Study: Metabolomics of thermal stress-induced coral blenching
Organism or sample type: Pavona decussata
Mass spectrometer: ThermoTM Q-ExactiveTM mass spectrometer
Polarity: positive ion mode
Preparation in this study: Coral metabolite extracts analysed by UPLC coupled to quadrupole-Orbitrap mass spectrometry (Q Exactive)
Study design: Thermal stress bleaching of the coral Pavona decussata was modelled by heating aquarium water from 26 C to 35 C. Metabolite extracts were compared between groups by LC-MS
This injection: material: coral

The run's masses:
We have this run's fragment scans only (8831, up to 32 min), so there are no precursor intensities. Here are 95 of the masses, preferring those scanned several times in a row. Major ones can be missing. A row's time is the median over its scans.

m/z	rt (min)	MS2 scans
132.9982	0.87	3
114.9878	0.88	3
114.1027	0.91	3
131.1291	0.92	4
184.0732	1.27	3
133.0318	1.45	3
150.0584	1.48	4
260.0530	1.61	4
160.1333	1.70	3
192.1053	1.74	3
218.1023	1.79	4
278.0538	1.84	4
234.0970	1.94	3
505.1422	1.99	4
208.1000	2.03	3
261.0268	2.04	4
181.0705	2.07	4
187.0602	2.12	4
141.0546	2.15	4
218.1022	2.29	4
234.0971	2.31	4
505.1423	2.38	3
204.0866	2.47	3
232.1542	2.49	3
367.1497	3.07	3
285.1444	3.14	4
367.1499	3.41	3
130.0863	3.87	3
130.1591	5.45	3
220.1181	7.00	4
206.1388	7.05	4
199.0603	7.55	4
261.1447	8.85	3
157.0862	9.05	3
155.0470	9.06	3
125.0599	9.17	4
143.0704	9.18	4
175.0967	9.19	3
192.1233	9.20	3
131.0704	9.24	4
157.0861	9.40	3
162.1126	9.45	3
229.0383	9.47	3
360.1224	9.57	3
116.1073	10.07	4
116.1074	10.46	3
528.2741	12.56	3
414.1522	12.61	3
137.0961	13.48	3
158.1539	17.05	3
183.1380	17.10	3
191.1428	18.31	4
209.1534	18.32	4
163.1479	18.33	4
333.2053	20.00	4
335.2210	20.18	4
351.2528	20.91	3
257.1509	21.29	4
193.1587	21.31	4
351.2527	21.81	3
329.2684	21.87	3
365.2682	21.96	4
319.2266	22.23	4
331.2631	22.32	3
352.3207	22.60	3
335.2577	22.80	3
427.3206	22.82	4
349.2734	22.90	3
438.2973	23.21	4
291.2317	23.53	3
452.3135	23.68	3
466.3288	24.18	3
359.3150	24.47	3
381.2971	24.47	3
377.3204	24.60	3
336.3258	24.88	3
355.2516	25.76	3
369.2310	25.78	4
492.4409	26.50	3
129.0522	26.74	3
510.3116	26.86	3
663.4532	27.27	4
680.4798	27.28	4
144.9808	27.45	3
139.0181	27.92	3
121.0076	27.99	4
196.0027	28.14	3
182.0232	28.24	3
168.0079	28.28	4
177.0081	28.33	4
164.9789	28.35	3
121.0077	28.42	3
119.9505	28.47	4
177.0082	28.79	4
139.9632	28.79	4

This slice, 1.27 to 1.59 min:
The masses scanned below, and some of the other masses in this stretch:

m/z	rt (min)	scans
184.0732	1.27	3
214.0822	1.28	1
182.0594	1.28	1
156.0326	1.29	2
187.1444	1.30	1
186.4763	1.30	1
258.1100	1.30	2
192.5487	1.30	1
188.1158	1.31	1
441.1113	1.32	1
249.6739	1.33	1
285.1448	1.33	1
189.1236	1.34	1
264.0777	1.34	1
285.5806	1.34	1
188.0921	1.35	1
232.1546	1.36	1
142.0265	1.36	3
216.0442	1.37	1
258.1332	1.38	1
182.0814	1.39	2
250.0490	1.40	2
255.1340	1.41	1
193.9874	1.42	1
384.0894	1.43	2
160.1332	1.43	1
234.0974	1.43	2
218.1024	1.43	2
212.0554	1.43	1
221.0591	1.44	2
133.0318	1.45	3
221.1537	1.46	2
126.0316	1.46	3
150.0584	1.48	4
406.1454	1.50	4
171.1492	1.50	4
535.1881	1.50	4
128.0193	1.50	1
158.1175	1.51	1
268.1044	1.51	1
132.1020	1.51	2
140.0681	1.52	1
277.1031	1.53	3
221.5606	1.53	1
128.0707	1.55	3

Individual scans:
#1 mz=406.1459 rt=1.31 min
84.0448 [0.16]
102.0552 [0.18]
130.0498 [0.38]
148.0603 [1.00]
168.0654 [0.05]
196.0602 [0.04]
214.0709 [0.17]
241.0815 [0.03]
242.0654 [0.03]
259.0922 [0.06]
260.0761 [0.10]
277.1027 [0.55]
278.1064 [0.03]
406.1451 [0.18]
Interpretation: [M+H]+ of C15H23N3O10; best candidate, uncertain: H-gamma-Glu-gamma-Glu-Glu-OH, NC(CCC(=O)NC(CCC(=O)NC(CCC(=O)O)C(=O)O)C(=O)O)C(=O)O. (p = 0.56).
Ranked candidates for C15H23N3O10 [M+H]+: H-gamma-Glu-gamma-Glu-Glu-OH, NC(CCC(=O)NC(CCC(=O)NC(CCC(=O)O)C(=O)O)C(=O)O)C(=O)O 0.56; H-Glu-Glu-Glu-OH, NC(CCC(=O)O)C(=O)NC(CCC(=O)O)C(=O)NC(CCC(=O)O)C(=O)O 0.06; NC(CCC(=O)NC(CCC(=O)O)C(=O)NC(CCC(=O)O)C(=O)O)C(=O)O 0.05; NC(CCC(=O)O)C(=O)NC(CCC(=O)NC(CCC(=O)O)C(=O)O)C(=O)O 0.03; something else 0.30
Peaks: m/z 84.0448 C4H6NO+; m/z 102.0552 C4H8NO2+; m/z 130.0498 C5H8NO3+; m/z 148.0603 C5H10NO4+; m/z 168.0654 C8H10NO3+; m/z 214.0709 C9H12NO5+; m/z 259.0922 C10H15N2O6+; m/z 260.0761 C10H14NO7+; m/z 277.1027 C10H17N2O7+; m/z 406.1451 C15H24N3O10+ (precursor)

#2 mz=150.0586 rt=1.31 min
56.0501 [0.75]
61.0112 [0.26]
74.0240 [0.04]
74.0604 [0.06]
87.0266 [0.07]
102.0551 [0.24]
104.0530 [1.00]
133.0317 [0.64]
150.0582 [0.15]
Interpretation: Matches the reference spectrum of Methionine. Formula C5H11NO2S, ion [M+H]+, structure CSCCC(N)C(=O)O.
Peaks: m/z 56.0501 C3H6N+ (C2H6O2S lost); m/z 61.0112 C2H5S+ (C3H7NO2 lost); m/z 74.0240 C2H4NO2+ (C3H8S lost); m/z 74.0604 C3H8NO+ (C2H4OS lost); m/z 87.0266 C4H7S+ (CH5NO2 lost); m/z 102.0551 C4H8NO2+ (CH4S lost); m/z 104.0530 C4H10NS+ (CH2O2 lost); m/z 133.0317 C5H9O2S+ (NH3 lost); m/z 150.0582 C5H12NO2S+ (precursor)

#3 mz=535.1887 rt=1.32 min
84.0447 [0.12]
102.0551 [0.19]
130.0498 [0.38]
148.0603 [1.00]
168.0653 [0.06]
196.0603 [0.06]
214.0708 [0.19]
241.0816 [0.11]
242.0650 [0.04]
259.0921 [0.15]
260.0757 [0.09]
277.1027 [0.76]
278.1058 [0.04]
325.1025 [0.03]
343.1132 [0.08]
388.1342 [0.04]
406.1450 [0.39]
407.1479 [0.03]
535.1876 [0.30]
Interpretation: Likely formula C20H30N4O13 ([M+H]+, ion C20H31N4O13+). (p = 1.00).
Ranked candidates for C20H30N4O13 [M+H]+: NC(CCC(=O)NC(CCC(=O)NC(CCC(=O)NC(CCC(=O)O)C(=O)O)C(=O)O)C(=O)O)C(=O)O (in silico) 0.15; NC(CCC(=O)NC(CCC(=O)NC(CCC(=O)O)C(=O)NC(CCC(=O)O)C(=O)O)C(=O)O)C(=O)O 0.14; NC(CCC(=O)NC(CCC(=O)O)C(=O)NC(CCC(=O)NC(CCC(=O)O)C(=O)O)C(=O)O)C(=O)O 0.10; something else 0.61
Peaks: m/z 84.0447 C4H6NO+; m/z 102.0551 C4H8NO2+; m/z 130.0498 C5H8NO3+; m/z 148.0603 C5H10NO4+; m/z 168.0653 C8H10NO3+; m/z 196.0603 C9H10NO4+; m/z 214.0708 C9H12NO5+; m/z 241.0816 C10H13N2O5+; m/z 259.0921 C10H15N2O6+; m/z 277.1027 C10H17N2O7+; m/z 343.1132 C14H19N2O8+; m/z 406.1450 C15H24N3O10+; m/z 535.1876 C20H31N4O13+ (precursor)

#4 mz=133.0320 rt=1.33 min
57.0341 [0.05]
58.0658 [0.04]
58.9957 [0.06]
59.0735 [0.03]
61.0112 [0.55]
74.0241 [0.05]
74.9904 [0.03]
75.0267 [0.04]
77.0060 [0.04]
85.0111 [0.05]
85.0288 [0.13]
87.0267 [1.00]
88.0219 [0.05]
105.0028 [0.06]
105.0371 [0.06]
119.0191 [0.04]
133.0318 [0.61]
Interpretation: Appears at about the same time as scan 2, and the two masses fit one molecule, C5H11NO2S, as [M+H]+ there and [M+H-NH3]+ here. The ion is then C5H9O2S+.
Ranked candidates for C5H8O2S [M+H]+: 3-methylsulfanyloxolan-2-one, CSC1CCOC1=O 0.42; something else 0.58
Peaks: m/z 57.0341 C3H5O+ (C2H4OS lost); m/z 58.9957 C2H3S+ (C3H6O2 lost); m/z 61.0112 C2H5S+ (C3H4O2 lost); m/z 75.0267 C3H7S+ (C2H2O2 lost); m/z 85.0111 C4H5S+ (CH4O2 lost); m/z 85.0288 C4H5O2+ (CH4S lost); m/z 87.0267 C4H7S+ (CH2O2 lost); m/z 105.0371 C4H9OS+ (CO lost); m/z 133.0318 C5H9O2S+ (precursor)

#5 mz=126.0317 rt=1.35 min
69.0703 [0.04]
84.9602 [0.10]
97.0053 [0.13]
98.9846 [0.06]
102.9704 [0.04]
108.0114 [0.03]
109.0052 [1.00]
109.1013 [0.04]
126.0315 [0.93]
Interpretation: Neutral formula C2H8NO3P ([M+H]+); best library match (2-aminoethyl)phosphonate, SMILES NCCP(=O)(O)O.
Peaks: m/z 97.0053 CH6O3P+ (CH3N lost); m/z 109.0052 C2H6O3P+ (NH3 lost); m/z 126.0315 C2H9NO3P+ (precursor)

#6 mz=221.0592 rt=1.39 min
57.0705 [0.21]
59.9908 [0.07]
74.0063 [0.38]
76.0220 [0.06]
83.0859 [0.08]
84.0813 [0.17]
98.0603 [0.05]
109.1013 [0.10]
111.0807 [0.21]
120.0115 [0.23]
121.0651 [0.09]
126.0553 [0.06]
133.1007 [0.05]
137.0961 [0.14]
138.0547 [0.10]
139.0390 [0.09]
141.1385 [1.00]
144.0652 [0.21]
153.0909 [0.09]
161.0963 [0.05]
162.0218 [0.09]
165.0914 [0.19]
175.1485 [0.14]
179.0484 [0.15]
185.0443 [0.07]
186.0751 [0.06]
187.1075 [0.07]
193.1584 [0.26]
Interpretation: Mass differences fit C2H2O to 179.0484. Fragments with one fitting formula: 144.0652 C6H10NO3+, 137.0961 C9H13O+, 126.0553 C6H8NO2+, 111.0807 C7H11O+, 109.1013 C8H13+, 98.0603 C5H8NO+, 84.0813 C5H10N+, 83.0859 C6H11+, 57.0705 C4H9+. Commonly read as 84.0813 (lysine or pipecolate immonium), though other structures fit. No confident formula. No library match.

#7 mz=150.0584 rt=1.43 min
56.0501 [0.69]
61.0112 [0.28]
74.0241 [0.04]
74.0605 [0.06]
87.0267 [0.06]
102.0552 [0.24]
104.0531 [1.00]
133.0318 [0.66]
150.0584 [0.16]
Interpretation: [M+H]+ of Methionine (C5H11NO2S); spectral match. CSCCC(N)C(=O)O.
Peaks: m/z 56.0501 C3H6N+ (C2H6O2S lost); m/z 61.0112 C2H5S+ (C3H7NO2 lost); m/z 74.0241 C2H4NO2+ (C3H8S lost); m/z 74.0605 C3H8NO+ (C2H4OS lost); m/z 87.0267 C4H7S+ (CH5NO2 lost); m/z 102.0552 C4H8NO2+ (CH4S lost); m/z 104.0531 C4H10NS+ (CH2O2 lost); m/z 133.0318 C5H9O2S+ (NH3 lost); m/z 150.0584 C5H12NO2S+ (precursor)

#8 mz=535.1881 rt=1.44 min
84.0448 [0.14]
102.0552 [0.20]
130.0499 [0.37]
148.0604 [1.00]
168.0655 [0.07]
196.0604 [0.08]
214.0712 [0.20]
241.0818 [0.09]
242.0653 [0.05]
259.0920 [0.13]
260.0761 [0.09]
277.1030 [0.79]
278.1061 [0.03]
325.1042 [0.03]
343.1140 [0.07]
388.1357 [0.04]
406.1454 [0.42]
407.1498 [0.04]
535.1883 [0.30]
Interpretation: Likely formula C20H30N4O13 ([M+H]+, ion C20H31N4O13+). (p = 1.00).
Ranked candidates for C20H30N4O13 [M+H]+: NC(CCC(=O)NC(CCC(=O)NC(CCC(=O)NC(CCC(=O)O)C(=O)O)C(=O)O)C(=O)O)C(=O)O (in silico) 0.15; NC(CCC(=O)NC(CCC(=O)NC(CCC(=O)O)C(=O)NC(CCC(=O)O)C(=O)O)C(=O)O)C(=O)O 0.14; NC(CCC(=O)NC(CCC(=O)O)C(=O)NC(CCC(=O)NC(CCC(=O)O)C(=O)O)C(=O)O)C(=O)O 0.10; something else 0.61
Peaks: m/z 84.0448 C4H6NO+; m/z 102.0552 C4H8NO2+; m/z 130.0499 C5H8NO3+; m/z 148.0604 C5H10NO4+; m/z 168.0655 C8H10NO3+; m/z 196.0604 C9H10NO4+; m/z 214.0712 C9H12NO5+; m/z 241.0818 C10H13N2O5+; m/z 259.0920 C10H15N2O6+; m/z 260.0761 C10H14NO7+; m/z 277.1030 C10H17N2O7+; m/z 343.1140 C14H19N2O8+; m/z 406.1454 C15H24N3O10+; m/z 535.1883 C20H31N4O13+ (precursor)

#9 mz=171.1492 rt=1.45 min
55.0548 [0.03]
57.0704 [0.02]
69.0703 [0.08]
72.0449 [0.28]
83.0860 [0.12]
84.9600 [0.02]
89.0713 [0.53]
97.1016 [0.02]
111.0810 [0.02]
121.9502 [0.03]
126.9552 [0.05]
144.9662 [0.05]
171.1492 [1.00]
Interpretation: Likely formula C9H18N2O ([M+H]+, ion C9H19N2O+). (p = 0.91).
Ranked candidates for C9H18N2O [M+H]+: 3-Cyclohexyl-1,1-dimethylurea, CN(C)C(=O)NC1CCCCC1 0.49; something else 0.51
Peaks: m/z 55.0548 C4H7+; m/z 57.0704 C4H9+; m/z 69.0703 C5H9+; m/z 72.0449 C3H6NO+ (C6H13N lost); m/z 83.0860 C6H11+ (C3H8N2O lost); m/z 89.0713 C3H9N2O+ (C6H10 lost); m/z 97.1016 C7H13+ (C2H6N2O lost); m/z 171.1492 C9H19N2O+ (precursor)

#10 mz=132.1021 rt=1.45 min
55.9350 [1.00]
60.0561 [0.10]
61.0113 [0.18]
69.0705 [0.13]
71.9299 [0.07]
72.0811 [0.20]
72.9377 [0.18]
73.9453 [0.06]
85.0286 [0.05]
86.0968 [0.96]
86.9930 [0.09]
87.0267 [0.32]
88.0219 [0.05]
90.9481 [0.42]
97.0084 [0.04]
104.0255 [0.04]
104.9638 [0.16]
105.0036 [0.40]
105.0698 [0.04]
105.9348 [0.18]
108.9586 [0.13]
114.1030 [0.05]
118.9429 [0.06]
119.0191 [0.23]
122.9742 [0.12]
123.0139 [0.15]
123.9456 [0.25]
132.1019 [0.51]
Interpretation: Likely formula C6H13NO2 ([M+H]+, ion C6H14NO2+). Much of the strong signal is not assigned to this ion.

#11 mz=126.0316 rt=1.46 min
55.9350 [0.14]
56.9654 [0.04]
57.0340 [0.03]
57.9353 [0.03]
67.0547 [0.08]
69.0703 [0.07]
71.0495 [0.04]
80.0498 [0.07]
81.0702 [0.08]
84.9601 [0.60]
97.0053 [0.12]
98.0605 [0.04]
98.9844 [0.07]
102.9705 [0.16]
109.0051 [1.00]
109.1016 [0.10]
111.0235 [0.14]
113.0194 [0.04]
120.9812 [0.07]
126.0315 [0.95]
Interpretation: Ion formula C2H9NO3P+; adduct and structure open.

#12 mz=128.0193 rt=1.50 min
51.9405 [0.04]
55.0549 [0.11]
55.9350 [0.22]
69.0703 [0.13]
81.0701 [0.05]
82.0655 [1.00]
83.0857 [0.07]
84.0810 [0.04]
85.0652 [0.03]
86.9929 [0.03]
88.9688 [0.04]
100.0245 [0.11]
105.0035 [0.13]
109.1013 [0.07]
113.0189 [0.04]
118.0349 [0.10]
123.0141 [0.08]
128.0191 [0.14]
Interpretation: Mass differences fit CO to 100.0245. No confident formula. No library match.

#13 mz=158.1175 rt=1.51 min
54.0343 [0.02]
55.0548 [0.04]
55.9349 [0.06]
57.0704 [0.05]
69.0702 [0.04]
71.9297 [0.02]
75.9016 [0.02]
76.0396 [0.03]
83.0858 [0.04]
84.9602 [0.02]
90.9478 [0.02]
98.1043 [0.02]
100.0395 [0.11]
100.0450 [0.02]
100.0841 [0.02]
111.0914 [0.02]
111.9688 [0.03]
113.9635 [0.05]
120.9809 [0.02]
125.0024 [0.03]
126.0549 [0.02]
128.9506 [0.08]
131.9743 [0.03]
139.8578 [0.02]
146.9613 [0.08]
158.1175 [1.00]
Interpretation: Ion formula probably C8H16NO2+.

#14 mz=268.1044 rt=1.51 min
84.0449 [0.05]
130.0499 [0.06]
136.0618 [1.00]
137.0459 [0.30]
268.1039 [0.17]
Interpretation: Likely Adenosine, Nc1ncnc2c1ncn2C1OC(CO)C(O)C1O (C10H13N5O4, [M+H]+). (p = 0.82).
Ranked candidates for C10H13N5O4 [M+H]+: Adenosine, Nc1ncnc2c1ncn2C1OC(CO)C(O)C1O 0.82; something else 0.18
Peaks: m/z 84.0449 C4H6NO+; m/z 130.0499 C5H8NO3+; m/z 136.0618 C5H6N5+ protonated adenine; m/z 137.0459 C5H5N4O+; m/z 268.1039 C10H14N5O4+ (precursor)

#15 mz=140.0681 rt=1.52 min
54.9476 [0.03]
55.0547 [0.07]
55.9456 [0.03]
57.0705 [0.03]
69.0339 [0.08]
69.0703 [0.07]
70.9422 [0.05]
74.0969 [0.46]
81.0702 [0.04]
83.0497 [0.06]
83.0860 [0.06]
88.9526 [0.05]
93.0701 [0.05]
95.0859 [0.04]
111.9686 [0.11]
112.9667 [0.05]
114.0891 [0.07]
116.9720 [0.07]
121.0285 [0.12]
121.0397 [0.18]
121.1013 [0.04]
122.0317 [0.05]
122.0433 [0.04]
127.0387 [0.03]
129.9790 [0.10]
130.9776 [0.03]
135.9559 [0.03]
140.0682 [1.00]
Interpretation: Ion formula probably C5H11NNaO2+. This spectrum alone may not be enough to confirm it.

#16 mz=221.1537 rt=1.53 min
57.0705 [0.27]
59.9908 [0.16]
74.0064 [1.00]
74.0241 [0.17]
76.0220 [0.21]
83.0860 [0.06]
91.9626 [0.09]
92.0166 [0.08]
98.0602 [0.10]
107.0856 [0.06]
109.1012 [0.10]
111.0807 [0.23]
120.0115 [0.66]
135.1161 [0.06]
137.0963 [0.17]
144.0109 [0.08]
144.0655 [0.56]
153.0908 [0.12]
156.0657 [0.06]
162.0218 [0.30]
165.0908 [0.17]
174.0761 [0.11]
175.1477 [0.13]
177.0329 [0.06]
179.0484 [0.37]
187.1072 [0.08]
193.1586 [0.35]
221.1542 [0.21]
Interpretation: Ion formula probably C14H21O2+. Much of the strong signal is not assigned to this ion.

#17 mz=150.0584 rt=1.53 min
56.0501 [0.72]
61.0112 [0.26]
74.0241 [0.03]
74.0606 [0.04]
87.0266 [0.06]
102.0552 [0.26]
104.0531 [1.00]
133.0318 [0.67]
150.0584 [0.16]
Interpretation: C5H11NO2S, seen as [M+H]+. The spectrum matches Methionine, OC(=O)C(N)CCSC (MSI level 2).
Peaks: m/z 56.0501 C3H6N+ (C2H6O2S lost); m/z 61.0112 C2H5S+ (C3H7NO2 lost); m/z 74.0241 C2H4NO2+ (C3H8S lost); m/z 74.0606 C3H8NO+ (C2H4OS lost); m/z 87.0266 C4H7S+ (CH5NO2 lost); m/z 102.0552 C4H8NO2+ (CH4S lost); m/z 104.0531 C4H10NS+ (CH2O2 lost); m/z 133.0318 C5H9O2S+ (NH3 lost); m/z 150.0584 C5H12NO2S+ (precursor)

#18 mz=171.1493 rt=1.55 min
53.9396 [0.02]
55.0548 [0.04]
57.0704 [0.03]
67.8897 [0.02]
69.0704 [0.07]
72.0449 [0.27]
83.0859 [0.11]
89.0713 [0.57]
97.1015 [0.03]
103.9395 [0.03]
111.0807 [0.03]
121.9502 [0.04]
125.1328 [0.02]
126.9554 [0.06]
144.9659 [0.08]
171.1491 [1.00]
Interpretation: Likely formula C9H18N2O ([M+H]+, ion C9H19N2O+). (p = 0.91).
Ranked candidates for C9H18N2O [M+H]+: 3-Cyclohexyl-1,1-dimethylurea, CN(C)C(=O)NC1CCCCC1 0.49; something else 0.51
Peaks: m/z 55.0548 C4H7+; m/z 57.0704 C4H9+; m/z 69.0704 C5H9+; m/z 72.0449 C3H6NO+ (C6H13N lost); m/z 83.0859 C6H11+ (C3H8N2O lost); m/z 89.0713 C3H9N2O+ (C6H10 lost); m/z 97.1015 C7H13+ (C2H6N2O lost); m/z 111.0807 C7H11O+ (C2H8N2 lost); m/z 171.1491 C9H19N2O+ (precursor)

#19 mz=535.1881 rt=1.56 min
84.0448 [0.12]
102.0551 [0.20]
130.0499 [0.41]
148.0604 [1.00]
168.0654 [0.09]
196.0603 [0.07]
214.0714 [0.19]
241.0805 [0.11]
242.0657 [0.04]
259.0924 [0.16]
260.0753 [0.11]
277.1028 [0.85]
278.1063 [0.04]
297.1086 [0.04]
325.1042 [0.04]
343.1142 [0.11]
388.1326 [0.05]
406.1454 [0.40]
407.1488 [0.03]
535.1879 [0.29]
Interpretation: Likely formula C20H30N4O13 ([M+H]+, ion C20H31N4O13+). (p = 1.00).
Ranked candidates for C20H30N4O13 [M+H]+: NC(CCC(=O)NC(CCC(=O)NC(CCC(=O)NC(CCC(=O)O)C(=O)O)C(=O)O)C(=O)O)C(=O)O (in silico) 0.15; NC(CCC(=O)NC(CCC(=O)NC(CCC(=O)O)C(=O)NC(CCC(=O)O)C(=O)O)C(=O)O)C(=O)O 0.14; NC(CCC(=O)NC(CCC(=O)O)C(=O)NC(CCC(=O)NC(CCC(=O)O)C(=O)O)C(=O)O)C(=O)O 0.10; something else 0.61
Peaks: m/z 84.0448 C4H6NO+; m/z 102.0551 C4H8NO2+; m/z 130.0499 C5H8NO3+; m/z 148.0604 C5H10NO4+; m/z 168.0654 C8H10NO3+; m/z 196.0603 C9H10NO4+; m/z 214.0714 C9H12NO5+; m/z 259.0924 C10H15N2O6+; m/z 260.0753 C8H12N4O6+•; m/z 277.1028 C10H17N2O7+; m/z 343.1142 C14H19N2O8+; m/z 406.1454 C15H24N3O10+; m/z 535.1879 C20H31N4O13+ (precursor)

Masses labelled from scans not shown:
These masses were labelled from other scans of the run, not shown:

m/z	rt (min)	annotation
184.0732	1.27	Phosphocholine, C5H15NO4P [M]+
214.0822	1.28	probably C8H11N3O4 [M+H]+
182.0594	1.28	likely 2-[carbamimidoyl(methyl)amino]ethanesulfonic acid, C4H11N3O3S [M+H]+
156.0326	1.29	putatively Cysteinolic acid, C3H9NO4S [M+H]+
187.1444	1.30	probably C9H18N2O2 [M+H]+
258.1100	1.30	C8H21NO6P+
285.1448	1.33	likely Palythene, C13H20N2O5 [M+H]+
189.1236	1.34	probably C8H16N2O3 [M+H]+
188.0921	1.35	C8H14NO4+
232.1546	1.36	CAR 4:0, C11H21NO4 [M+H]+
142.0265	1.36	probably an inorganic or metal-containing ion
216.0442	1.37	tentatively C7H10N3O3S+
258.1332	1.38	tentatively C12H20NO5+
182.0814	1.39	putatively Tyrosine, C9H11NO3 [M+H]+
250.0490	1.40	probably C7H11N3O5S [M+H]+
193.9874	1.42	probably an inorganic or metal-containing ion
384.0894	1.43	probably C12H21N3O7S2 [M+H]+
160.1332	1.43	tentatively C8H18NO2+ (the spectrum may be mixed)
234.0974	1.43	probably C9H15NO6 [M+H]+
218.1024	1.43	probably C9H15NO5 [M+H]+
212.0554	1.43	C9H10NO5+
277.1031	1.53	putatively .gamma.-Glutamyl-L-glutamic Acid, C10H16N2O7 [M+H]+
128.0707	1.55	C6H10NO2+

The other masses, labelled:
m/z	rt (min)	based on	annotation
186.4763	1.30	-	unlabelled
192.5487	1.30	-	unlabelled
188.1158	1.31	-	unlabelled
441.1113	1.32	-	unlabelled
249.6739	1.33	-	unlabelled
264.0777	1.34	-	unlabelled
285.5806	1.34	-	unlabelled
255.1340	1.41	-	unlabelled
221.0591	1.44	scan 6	unlabelled
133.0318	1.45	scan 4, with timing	probably [M+H-NH3]+ of the molecule that gives 150.0584 (putatively Methionine)
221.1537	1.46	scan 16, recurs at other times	tentatively C14H21O2+ (the spectrum may be mixed) (perhaps background, or a peak's tail)
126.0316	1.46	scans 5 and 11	putatively (2-aminoethyl)phosphonate, C2H8NO3P [M+H]+
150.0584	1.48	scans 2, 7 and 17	putatively Methionine, C5H11NO2S [M+H]+
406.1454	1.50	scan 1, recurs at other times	tentatively H-gamma-Glu-gamma-Glu-Glu-OH, C15H23N3O10 [M+H]+ (perhaps background, or a peak's tail)
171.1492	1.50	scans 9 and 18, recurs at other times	probably C9H18N2O [M+H]+ (perhaps background, or a peak's tail)
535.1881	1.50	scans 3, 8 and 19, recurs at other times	probably C20H30N4O13 [M+H]+ (perhaps background, or a peak's tail)
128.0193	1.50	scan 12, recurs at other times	unlabelled (perhaps background, or a peak's tail)
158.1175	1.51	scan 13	tentatively C8H16NO2+
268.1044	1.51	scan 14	likely Adenosine, C10H13N5O4 [M+H]+
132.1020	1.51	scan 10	probably C6H13NO2 [M+H]+ (the spectrum may be mixed)
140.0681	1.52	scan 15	tentatively C5H11NNaO2+
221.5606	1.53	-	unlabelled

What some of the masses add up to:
- At 1.48 min, 2 masses probably come from one molecule, putatively Methionine (C5H11NO2S): 150.0584 [M+H]+ and 133.0318 [M+H-NH3]+.